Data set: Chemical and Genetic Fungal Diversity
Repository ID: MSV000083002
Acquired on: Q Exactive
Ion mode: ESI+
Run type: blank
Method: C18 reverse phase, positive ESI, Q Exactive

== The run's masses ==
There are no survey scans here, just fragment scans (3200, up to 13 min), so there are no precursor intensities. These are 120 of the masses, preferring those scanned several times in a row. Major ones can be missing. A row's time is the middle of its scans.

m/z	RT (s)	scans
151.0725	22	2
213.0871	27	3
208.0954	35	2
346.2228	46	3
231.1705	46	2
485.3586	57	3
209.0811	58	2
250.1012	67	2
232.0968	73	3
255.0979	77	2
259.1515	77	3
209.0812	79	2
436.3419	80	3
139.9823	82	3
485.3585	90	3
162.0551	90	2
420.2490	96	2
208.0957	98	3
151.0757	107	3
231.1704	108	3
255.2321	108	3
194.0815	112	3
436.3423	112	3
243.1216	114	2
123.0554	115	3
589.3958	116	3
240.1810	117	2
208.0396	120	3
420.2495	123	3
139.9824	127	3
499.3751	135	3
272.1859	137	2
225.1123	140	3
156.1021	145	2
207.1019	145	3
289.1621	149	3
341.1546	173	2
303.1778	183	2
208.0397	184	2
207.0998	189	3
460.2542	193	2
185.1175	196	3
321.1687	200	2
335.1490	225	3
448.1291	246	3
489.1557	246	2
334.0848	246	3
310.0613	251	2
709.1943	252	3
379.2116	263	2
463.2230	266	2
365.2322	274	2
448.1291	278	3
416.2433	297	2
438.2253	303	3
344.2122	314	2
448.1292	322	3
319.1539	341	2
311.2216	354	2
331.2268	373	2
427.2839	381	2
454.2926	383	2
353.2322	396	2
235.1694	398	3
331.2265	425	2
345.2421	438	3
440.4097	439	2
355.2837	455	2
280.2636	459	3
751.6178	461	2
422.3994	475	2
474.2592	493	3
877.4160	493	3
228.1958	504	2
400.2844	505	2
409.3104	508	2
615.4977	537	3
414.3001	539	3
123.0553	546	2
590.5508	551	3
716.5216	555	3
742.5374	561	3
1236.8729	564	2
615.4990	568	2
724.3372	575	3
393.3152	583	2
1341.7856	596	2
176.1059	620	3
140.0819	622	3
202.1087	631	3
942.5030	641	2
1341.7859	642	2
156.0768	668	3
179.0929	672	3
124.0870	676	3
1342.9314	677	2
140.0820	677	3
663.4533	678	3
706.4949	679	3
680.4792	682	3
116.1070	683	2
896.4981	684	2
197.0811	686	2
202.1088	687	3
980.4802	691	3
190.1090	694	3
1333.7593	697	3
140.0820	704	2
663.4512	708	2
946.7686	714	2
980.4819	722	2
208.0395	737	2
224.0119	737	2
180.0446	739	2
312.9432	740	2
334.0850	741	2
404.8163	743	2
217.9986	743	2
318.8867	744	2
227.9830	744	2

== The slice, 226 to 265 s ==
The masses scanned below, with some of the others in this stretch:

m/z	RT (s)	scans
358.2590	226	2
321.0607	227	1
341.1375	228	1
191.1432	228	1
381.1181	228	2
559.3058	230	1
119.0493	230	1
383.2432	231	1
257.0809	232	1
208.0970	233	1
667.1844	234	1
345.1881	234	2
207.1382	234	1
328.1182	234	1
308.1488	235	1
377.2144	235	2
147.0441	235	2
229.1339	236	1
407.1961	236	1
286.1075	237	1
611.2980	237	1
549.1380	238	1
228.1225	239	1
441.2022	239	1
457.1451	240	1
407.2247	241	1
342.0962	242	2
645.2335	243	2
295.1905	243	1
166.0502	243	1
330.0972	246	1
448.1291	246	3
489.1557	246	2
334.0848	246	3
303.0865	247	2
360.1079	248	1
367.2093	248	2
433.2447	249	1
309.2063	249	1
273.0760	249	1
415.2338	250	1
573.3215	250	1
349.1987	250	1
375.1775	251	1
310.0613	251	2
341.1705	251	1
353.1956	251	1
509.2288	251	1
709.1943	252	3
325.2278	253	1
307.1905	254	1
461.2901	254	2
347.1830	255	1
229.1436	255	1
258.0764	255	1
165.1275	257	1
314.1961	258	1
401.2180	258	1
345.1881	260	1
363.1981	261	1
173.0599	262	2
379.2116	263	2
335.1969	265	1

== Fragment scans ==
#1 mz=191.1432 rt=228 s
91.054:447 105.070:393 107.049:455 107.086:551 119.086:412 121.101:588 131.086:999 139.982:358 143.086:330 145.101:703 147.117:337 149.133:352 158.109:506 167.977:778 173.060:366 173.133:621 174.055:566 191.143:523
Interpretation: Composition C13H19O+; not identified further. (p = 1.00).
Possible structures (probability): 4-[(E)-but-2-enylidene]-3,5,5-trimethylcyclohex-2-en-1-one, CC=CC=C1C(C)=CC(=O)CC1(C)C as [M+H]+: 0.08; hydroxy-beta-ionone, CC(=O)C=CC1=C(C)CC(O)CC1(C)C as [M+H-H2O]+: 0.06; not listed: 0.86
Peak assignments: 91.054 C7H7+; 105.070 C8H9+ (C5H10O lost); 107.049 C7H7O+ (C6H12 lost); 107.086 C8H11+ (C5H8O lost); 119.086 C9H11+ (C4H8O lost); 121.101 C9H13+ (C4H6O lost); 131.086 C10H11+ (C3H8O lost); 143.086 C11H11+; 145.101 C11H13+ (C2H6O lost); 147.117 C11H15+ (C2H4O lost); 149.133 C11H17+ (C2H2O lost); 158.109 C12H14+•; 173.133 C13H17+ (H2O lost); 191.143 C13H19O+ (precursor)

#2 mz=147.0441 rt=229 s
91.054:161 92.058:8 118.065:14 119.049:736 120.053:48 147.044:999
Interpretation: Composition C9H7O2+; not identified further. (p = 1.00).
Peak assignments: 91.054 C7H7+ (C2O2 lost); 119.049 C8H7O+ (CO lost); 147.044 C9H7O2+ (precursor)

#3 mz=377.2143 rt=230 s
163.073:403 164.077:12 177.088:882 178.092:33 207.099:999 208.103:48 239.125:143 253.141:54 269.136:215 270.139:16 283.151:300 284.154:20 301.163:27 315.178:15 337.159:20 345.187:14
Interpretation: Level 2: C14H28N6O6 | [M+H]+ | COCN(CO)c1nc(N(COC)COC)nc(N(COC)COC)n1 Isomers are not excluded.
Peak assignments: 163.073 C6H7N6+; 177.088 C7H9N6+; 207.099 C8H11N6O+; 283.151 C11H19N6O3+; 301.163 C11H21N6O4+ (C3H8O2 lost)

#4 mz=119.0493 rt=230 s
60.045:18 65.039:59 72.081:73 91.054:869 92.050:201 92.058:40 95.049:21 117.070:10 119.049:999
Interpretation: Composition C8H7O+; not identified further. May be an in-source fragment. (p = 0.99).
Peak assignments: 65.039 C5H5+ (C3H2O lost); 91.054 C7H7+ (CO lost); 119.049 C8H7O+ (precursor)

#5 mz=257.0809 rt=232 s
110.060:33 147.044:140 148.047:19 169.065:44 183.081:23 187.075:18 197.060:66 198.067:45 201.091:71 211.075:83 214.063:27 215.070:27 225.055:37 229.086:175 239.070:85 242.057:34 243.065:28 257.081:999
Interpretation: Composition C15H13O4+; not identified further. (p = 1.00).
Peak assignments: 147.044 C9H7O2+; 169.065 C12H9O+ (C3H4O3 lost); 183.081 C13H11O+ (C2H2O3 lost); 187.075 C12H11O2+ (C3H2O2 lost); 197.060 C13H9O2+ (C2H4O2 lost); 198.067 C13H10O2+•; 201.091 C13H13O2+ (C2O2 lost); 211.075 C14H11O2+ (CH2O2 lost); 214.063 C13H10O3+•; 215.070 C13H11O3+ (C2H2O lost); 225.055 C14H9O3+ (CH4O lost); 229.086 C14H13O3+ (CO lost); 239.070 C15H11O3+ (H2O lost); 242.057 C14H10O4+•; 243.065 C14H11O4+ (CH2 lost); 257.081 C15H13O4+ (precursor)

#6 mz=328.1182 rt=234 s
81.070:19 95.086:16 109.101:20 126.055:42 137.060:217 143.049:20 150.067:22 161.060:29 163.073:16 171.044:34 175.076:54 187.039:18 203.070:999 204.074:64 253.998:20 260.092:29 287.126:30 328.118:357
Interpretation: Composition C18H18NO5+; not identified further. (p = 0.99).
Peak assignments: 126.055 C6H8NO2+; 137.060 C8H9O2+; 175.076 C11H11O2+; 203.070 C12H11O3+; 328.118 C18H18NO5+ (precursor)

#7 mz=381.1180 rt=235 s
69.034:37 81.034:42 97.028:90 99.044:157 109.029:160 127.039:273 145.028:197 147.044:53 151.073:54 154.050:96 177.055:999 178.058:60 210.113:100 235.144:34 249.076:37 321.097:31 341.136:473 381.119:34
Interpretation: Composition C18H21O9+; not identified further. (p = 0.99). Class: Cinnamic acids and derivatives.
Possible structures for C18H22O10 [M+H-H2O]+ (probability): COc1cc(C=CC(=O)OCC2OC(O)C(O)C(OC(C)=O)C2O)ccc1O (in silico): 0.09; COc1cc(C=CC(=O)OC2C(O)OC(CO)C(O)C2OC(C)=O)ccc1O: 0.05; COc1cc(C=CC(=O)OCC2OC(O)C(O)C(O)C2OC(C)=O)ccc1O (in silico): 0.03; not listed: 0.83
Peak assignments: 81.034 C5H5O+; 97.028 C5H5O2+; 99.044 C5H7O2+; 109.029 C6H5O2+; 127.039 C6H7O3+; 145.028 C9H5O2+; 147.044 C9H7O2+; 177.055 C10H9O3+; 381.119 C18H21O9+ (precursor)

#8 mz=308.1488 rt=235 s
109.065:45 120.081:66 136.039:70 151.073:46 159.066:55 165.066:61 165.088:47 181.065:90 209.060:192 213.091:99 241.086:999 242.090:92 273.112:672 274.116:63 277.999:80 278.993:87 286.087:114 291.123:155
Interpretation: C16H22NO5+; most likely C16H18O5 as [M+NH4]+. No structure assigned. (p = 0.98).
Peak assignments: 109.065 C7H9O+; 159.066 C7H11O4+; 181.065 C13H9O+; 209.060 C14H9O2+; 213.091 C14H13O2+; 241.086 C15H13O3+; 273.112 C16H17O4+ (H2O + NH3 lost); 291.123 C16H19O5+ (NH3 lost)

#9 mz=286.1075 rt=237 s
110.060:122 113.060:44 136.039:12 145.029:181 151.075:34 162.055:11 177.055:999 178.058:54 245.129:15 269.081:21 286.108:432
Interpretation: C16H16NO4+; most likely C16H15NO4 as [M+H]+. No structure assigned. (p = 1.00). Class: Cinnamic acids and derivatives.
Peak assignments: 110.060 C6H8NO+; 113.060 C6H9O2+; 145.029 C9H5O2+; 177.055 C10H9O3+; 286.108 C16H16NO4+ (precursor)

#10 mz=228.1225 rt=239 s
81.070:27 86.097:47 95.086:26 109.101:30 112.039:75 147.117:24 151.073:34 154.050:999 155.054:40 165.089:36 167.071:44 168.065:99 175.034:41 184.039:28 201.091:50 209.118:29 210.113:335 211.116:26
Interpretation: Composition C11H18NO4+; not identified further. Another ion of the same compound would help confirm this. (p = 0.94).
Peak assignments: 86.097 C5H12N+; 112.039 C5H6NO2+; 154.050 C7H8NO3+ (C4H10O lost); 167.071 C9H11O3+ (C2H7NO lost); 168.065 C8H10NO3+ (C3H8O lost); 210.113 C11H16NO3+ (H2O lost)

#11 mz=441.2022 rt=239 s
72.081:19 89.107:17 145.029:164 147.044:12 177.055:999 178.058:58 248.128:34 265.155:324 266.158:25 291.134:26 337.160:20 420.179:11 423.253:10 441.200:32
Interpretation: C24H28N2O6, seen as [M+H]+. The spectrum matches Diferuloyl putrescine, COc1cc(C=CC(=O)NCCCCNC(=O)C=Cc2ccc(O)c(OC)c2)ccc1O (MSI level 2). Regioisomers cannot be ruled out by MS2. Compound class: Benzenoids > Phenols.
Peak assignments: 145.029 C9H5O2+; 177.055 C10H9O3+ feruloyl acylium; 248.128 C14H18NO3+ from *CCCCNC(=O)C=Cc1ccc(O)c(OC)c1; 265.155 C14H21N2O3+ from *NCCCCNC(=O)C=Cc1ccc(O)c(OC)c1; 291.134 C15H19N2O4+ from *C(=O)NCCCCNC(=O)C=Cc1ccc(O)c(OC)c1; 441.200 C24H29N2O6+ (precursor)

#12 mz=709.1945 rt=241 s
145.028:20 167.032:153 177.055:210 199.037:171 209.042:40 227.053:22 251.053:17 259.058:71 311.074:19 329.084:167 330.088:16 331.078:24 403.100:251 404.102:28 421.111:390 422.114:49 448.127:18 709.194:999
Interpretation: C30H38NaO18+; most likely C30H38O18 as [M+Na]+. No structure assigned. (p = 0.99). Class: Carboxylic acids and derivatives.
Possible structures for C30H38O18 [M+Na]+ (probability): COc1cc(C=CC(=O)OCC2OC(COC(C)=O)(OC3OC(COC(C)=O)C(OC(C)=O)C(OC(C)=O)C3O)C(O)C2O)ccc1O (in silico): 0.15; COc1cc(C=CC(=O)OC2C(O)C(CO)OC2(COC(C)=O)OC2OC(COC(C)=O)C(O)C(OC(C)=O)C2OC(C)=O)ccc1O: 0.05; COc1cc(C=CC(=O)OCC2OC(COC(C)=O)(OC3OC(COC(C)=O)C(OC(C)=O)C(O)C3OC(C)=O)C(O)C2O)ccc1O: 0.05; not listed: 0.75
Peak assignments: 145.028 C9H5O2+; 167.032 C6H8NaO4+; 177.055 C10H9O3+; 199.037 C10H8NaO3+; 209.042 C8H10NaO5+; 227.053 C8H12NaO6+; 251.053 C10H12NaO6+; 259.058 C12H12NaO5+; 311.074 C12H16NaO8+; 329.084 C12H18NaO9+; 331.078 C15H16NaO7+; 403.100 C18H20NaO9+; 421.111 C18H22NaO10+; 709.194 C30H38NaO18+ (precursor)

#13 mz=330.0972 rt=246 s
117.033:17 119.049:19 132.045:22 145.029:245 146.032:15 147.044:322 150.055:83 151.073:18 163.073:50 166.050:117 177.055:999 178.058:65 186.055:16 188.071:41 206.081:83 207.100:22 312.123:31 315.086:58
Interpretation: C17H16NO6+; most likely C17H15NO6 as [M+H]+. No structure assigned. (p = 0.91). Class: Cinnamic acids and derivatives.
Possible structures for C17H15NO6 [M+H]+ (probability): N-Feruloyl-5-hydroxyanthranilic acid, COc1cc(C=CC(=O)Nc2ccc(O)cc2C(=O)O)ccc1O: 0.18; COc1cc(C=CC(=O)OC(=O)c2cc(O)ccc2N)ccc1O: 0.05; not listed: 0.77
Peak assignments: 145.029 C9H5O2+; 147.044 C9H7O2+; 150.055 C8H8NO2+; 166.050 C8H8NO3+; 177.055 C10H9O3+; 188.071 C11H10NO2+; 206.081 C11H12NO3+

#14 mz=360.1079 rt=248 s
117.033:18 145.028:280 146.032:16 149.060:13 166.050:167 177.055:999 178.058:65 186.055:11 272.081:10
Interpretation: C18H18NO7+; most likely C18H17NO7 as [M+H]+. No structure assigned. (p = 0.97). Class: Cinnamic acids and derivatives.
Peak assignments: 145.028 C9H5O2+; 166.050 C8H8NO3+; 177.055 C10H9O3+

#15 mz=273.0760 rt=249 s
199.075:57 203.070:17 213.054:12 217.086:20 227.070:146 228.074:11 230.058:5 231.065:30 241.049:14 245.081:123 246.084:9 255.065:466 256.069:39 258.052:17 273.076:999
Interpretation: Composition C15H13O5+; not identified further. (p = 1.00).
Peak assignments: 199.075 C13H11O2+ (C2H2O3 lost); 217.086 C13H13O3+ (C2O2 lost); 227.070 C14H11O3+ (CH2O2 lost); 231.065 C13H11O4+ (C2H2O lost); 245.081 C14H13O4+ (CO lost); 255.065 C15H11O4+ (H2O lost); 273.076 C15H13O5+ (precursor)

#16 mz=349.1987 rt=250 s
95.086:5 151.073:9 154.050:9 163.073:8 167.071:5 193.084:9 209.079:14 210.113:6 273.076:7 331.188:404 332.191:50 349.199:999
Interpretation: C18H30NaO5+; most likely C18H30O5 as [M+Na]+. No structure assigned. (p = 0.98).
Possible structures for C18H30O5 [M+Na]+ (probability): 2,3-Dinor-PGE1, CCCCCC(O)C=CC1C(O)CC(=O)C1CCCCC(=O)O: 0.07; 16-D1c-PhytoP, CCC(O)C=CC1C(=O)CC(O)C1CCCCCCCC(=O)O: 0.07; not listed: 0.86
Peak assignments: 331.188 C18H28NaO4+ (H2O lost); 349.199 C18H30NaO5+ (precursor)

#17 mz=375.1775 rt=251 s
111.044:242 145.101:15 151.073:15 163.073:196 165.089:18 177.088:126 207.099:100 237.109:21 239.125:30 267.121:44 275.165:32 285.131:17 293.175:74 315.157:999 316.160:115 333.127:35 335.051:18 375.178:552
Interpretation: C19H28NaO6+; most likely C19H28O6 as [M+Na]+. No structure assigned. (p = 0.97).
Possible structures for C19H28O6 [M+Na]+ (probability): CC(=O)OCC12OC3C=C(C)C(O)CC3(C)C1(C)CCC2OC(C)=O: 0.08; C=CC(C)C(=O)C=C(CCC(=C)COC(C)=O)C(C)(O)COC(C)=O: 0.03; not listed: 0.89
Peak assignments: 111.044 C6H7O2+; 163.073 C8H12NaO2+; 177.088 C9H14NaO2+; 207.099 C10H16NaO3+; 267.121 C12H20NaO5+; 293.175 C17H25O4+ (C2H3NaO2 lost); 315.157 C17H24NaO4+ (C2H4O2 lost); 375.178 C19H28NaO6+ (precursor)

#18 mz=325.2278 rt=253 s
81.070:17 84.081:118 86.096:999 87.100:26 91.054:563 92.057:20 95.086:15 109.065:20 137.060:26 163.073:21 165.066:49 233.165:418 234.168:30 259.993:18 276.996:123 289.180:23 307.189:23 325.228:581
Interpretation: [M]+ of Denatonium (C21H29N2O); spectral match. CC[N+](CC)(CC(=O)Nc1c(C)cccc1C)Cc1ccccc1. Compound class: Organic acids and derivatives / Carboxylic acids and derivatives.
Peak assignments: 84.081 C5H10N+; 86.096 C5H12N+; 91.054 C7H7+ benzyl/tropylium; 233.165 C14H21N2O+ (C7H8 lost); 325.228 C21H29N2O+ (precursor)

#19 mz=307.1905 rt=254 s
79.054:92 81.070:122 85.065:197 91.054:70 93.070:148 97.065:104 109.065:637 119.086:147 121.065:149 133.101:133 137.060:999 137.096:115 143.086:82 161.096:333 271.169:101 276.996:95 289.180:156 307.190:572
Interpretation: Composition C18H27O4+; not identified further. (p = 0.99).
Peak assignments: 79.054 C6H7+; 81.070 C6H9+; 85.065 C5H9O+; 91.054 C7H7+; 93.070 C7H9+; 97.065 C6H9O+; 109.065 C7H9O+; 119.086 C9H11+; 121.065 C8H9O+; 133.101 C10H13+; 137.060 C8H9O2+; 137.096 C9H13O+; 143.086 C11H11+; 161.096 C11H13O+; 271.169 C18H23O2+ (2 H2O lost); 289.180 C18H25O3+ (H2O lost); 307.190 C18H27O4+ (precursor)

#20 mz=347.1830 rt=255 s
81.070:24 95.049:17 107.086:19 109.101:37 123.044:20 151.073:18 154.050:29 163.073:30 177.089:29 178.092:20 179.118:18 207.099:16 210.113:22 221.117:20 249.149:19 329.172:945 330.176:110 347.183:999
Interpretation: C18H28NaO5+; most likely C18H28O5 as [M+Na]+. No structure assigned. (p = 0.93).
Possible structures for C18H28O5 [M+Na]+ (probability): Hymeglusin, CC(=CC(=O)O)C=C(C)CC(C)CCCCC1OC(=O)C1CO: 0.24; CCC1C(=O)CC(O)C1C=CC(O)CC=CCCCCC(=O)O: 0.07; CCC(O)C=CC1C(O)CC(=O)C1CC=CCCCCC(=O)O: 0.04; CCC=CCC1C(O)CC(=O)C1C=CC(O)CCCCC(=O)O: 0.04; not listed: 0.61
Peak assignments: 329.172 C18H26NaO4+ (H2O lost); 347.183 C18H28NaO5+ (precursor)

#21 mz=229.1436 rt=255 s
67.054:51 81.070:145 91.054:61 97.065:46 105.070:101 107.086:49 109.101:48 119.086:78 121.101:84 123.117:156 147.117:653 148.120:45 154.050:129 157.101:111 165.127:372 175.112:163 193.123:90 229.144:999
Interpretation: Tentative: FA 12:2;O2 (C12H20O4, [M+H]+). Compound class: fatty acid.
Peak assignments: 67.054 C5H7+; 81.070 C6H9+; 91.054 C7H7+; 97.065 C6H9O+; 105.070 C8H9+; 107.086 C8H11+; 109.101 C8H13+; 119.086 C9H11+; 121.101 C9H13+; 123.117 C9H15+; 147.117 C11H15+; 157.101 C12H13+; 165.127 C11H17O+ (CH2O2 + H2O lost); 175.112 C12H15O+ (3 H2O lost); 193.123 C12H17O2+ (2 H2O lost); 229.144 C12H21O4+ (precursor)

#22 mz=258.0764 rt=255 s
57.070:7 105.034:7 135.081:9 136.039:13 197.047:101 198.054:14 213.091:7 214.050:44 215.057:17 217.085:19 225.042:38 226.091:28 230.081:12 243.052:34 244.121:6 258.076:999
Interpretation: C14H12NO4+; most likely C14H11NO4 as [M+H]+. No structure assigned. (p = 0.96).
Possible structures for C14H11NO4 [M+H]+ (probability): COc1ccc2c(c1OC)C(=O)c1c[nH]cc1C2=O (in silico): 0.14; COc1ccc2c(c1OC)C(=CC#N)C=C(O)C2=O: 0.12; not listed: 0.74
Peak assignments: 105.034 C7H5O+; 136.039 C7H6NO2+; 197.047 C12H7NO2+•; 214.050 C12H8NO3+ (C2H4O lost); 215.057 C12H9NO3+•; 225.042 C13H7NO3+•; 230.081 C13H12NO3+ (CO lost); 243.052 C13H9NO4+•; 258.076 C14H12NO4+ (precursor)

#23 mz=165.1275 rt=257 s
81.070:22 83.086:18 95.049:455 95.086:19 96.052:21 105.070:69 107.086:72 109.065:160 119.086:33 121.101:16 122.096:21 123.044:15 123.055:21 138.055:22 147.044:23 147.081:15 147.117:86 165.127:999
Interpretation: Composition C11H17O+; not identified further. May be an in-source fragment. (p = 1.00).
Peak assignments: 81.070 C6H9+ (C5H8O lost); 95.049 C6H7O+ (C5H10 lost); 95.086 C7H11+ (C4H6O lost); 105.070 C8H9+ (C3H8O lost); 107.086 C8H11+ (C3H6O lost); 109.065 C7H9O+ (C4H8 lost); 119.086 C9H11+ (C2H6O lost); 147.117 C11H15+ (H2O lost); 165.127 C11H17O+ (precursor)

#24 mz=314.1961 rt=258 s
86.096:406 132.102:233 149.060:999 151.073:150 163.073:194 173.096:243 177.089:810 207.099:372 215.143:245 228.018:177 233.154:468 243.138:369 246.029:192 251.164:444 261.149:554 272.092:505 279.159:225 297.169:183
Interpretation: Composition C16H28NO5+; not identified further. (p = 0.99).
Peak assignments: 149.060 C9H9O2+; 215.143 C15H19O+; 233.154 C15H21O2+; 243.138 C16H19O2+; 251.164 C15H23O3+ (CH5NO2 lost); 261.149 C16H21O3+ (2 H2O + NH3 lost); 279.159 C16H23O4+ (H2O + NH3 lost); 297.169 C16H25O5+ (NH3 lost)

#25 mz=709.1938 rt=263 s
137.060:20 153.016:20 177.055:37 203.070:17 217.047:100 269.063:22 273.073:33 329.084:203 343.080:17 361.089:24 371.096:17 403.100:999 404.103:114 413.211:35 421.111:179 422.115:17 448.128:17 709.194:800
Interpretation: C30H38NaO18+; most likely C30H38O18 as [M+Na]+. No structure assigned. (p = 0.94). Class: Carboxylic acids and derivatives.
Possible structures for C30H38O18 [M+Na]+ (probability): COc1cc(C=CC(=O)OCC2OC(COC(C)=O)(OC3OC(COC(C)=O)C(OC(C)=O)C(OC(C)=O)C3O)C(O)C2O)ccc1O (in silico): 0.09; COc1cc(C=CC(=O)OCC2OC(COC(C)=O)(OC3OC(COC(C)=O)C(OC(C)=O)C(O)C3OC(C)=O)C(O)C2O)ccc1O: 0.05; COc1cc(C=CC(=O)OC2C(O)C(CO)OC2(COC(C)=O)OC2OC(COC(C)=O)C(O)C(OC(C)=O)C2OC(C)=O)ccc1O: 0.04; not listed: 0.82
Peak assignments: 217.047 C10H10NaO4+; 329.084 C12H18NaO9+; 403.100 C18H20NaO9+; 421.111 C18H22NaO10+; 709.194 C30H38NaO18+ (precursor)

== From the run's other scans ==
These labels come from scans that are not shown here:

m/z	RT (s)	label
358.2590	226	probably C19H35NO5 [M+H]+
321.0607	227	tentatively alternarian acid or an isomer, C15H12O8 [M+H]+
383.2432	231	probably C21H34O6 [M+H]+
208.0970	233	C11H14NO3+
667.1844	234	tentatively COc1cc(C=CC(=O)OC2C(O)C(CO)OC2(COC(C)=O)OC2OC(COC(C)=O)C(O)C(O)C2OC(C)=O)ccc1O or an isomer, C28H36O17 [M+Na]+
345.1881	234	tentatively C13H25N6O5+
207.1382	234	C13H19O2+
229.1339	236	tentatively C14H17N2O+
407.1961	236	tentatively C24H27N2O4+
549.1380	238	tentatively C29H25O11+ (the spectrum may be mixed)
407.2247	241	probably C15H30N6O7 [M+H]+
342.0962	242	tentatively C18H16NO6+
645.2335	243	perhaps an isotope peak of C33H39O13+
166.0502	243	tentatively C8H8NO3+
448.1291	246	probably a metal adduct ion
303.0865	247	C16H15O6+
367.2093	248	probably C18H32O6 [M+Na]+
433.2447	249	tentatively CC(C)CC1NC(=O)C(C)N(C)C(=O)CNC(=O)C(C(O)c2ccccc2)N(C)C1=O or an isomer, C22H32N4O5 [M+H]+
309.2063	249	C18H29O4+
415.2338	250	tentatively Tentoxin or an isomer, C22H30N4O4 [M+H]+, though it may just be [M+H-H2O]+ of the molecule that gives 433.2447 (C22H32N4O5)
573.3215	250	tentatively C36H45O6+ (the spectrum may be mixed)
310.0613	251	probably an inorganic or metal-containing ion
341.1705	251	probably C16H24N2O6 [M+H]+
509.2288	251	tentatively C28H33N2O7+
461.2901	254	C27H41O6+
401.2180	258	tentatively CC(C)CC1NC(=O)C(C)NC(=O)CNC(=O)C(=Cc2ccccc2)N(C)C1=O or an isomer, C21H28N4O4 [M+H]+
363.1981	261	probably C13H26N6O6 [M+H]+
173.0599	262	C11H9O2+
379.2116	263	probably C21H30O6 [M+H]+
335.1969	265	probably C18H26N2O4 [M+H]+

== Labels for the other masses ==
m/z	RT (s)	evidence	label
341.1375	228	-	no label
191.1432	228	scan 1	C13H19O+
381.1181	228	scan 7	C18H21O9+
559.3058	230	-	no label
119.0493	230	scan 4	C8H7O+
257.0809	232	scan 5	C15H13O4+
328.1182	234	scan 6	C18H18NO5+
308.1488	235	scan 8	probably C16H18O5 [M+NH4]+
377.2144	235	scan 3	putatively COCN(CO)c1nc(N(COC)COC)nc(N(COC)COC)n1, C14H28N6O6 [M+H]+, usually a lab contaminant
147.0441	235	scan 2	C9H7O2+
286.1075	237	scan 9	probably C16H15NO4 [M+H]+
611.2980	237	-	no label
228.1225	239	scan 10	probably C11H18NO4+
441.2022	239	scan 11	putatively Diferuloyl putrescine, C24H28N2O6 [M+H]+
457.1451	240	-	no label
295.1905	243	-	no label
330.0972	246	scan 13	probably C17H15NO6 [M+H]+
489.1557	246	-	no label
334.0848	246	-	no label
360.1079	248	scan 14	probably C18H17NO7 [M+H]+
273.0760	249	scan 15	C15H13O5+
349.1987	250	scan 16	probably C18H30O5 [M+Na]+
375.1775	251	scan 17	probably C19H28O6 [M+Na]+
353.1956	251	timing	probably [M+H]+ of the molecule that gives 375.1775 (C19H28O6)
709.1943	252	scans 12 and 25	probably C30H38O18 [M+Na]+
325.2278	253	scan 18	putatively Denatonium, C21H29N2O [M]+, usually a lab contaminant
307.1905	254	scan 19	C18H27O4+
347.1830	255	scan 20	probably C18H28O5 [M+Na]+
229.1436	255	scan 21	tentatively FA 12:2;O2 or an isomer, C12H20O4 [M+H]+
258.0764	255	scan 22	probably C14H11NO4 [M+H]+
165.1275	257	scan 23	C11H17O+
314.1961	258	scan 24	C16H28NO5+
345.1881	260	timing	probably [M+H-H2O]+ of the molecule that gives 363.1981 (C13H26N6O6)

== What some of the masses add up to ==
- At 251 s, 2 masses probably come from one molecule, C19H28O6: 375.1775 [M+Na]+ and 353.1956 [M+H]+.
- At 261 s, 2 masses probably come from one molecule, C13H26N6O6: 363.1981 [M+H]+ and 345.1881 [M+H-H2O]+.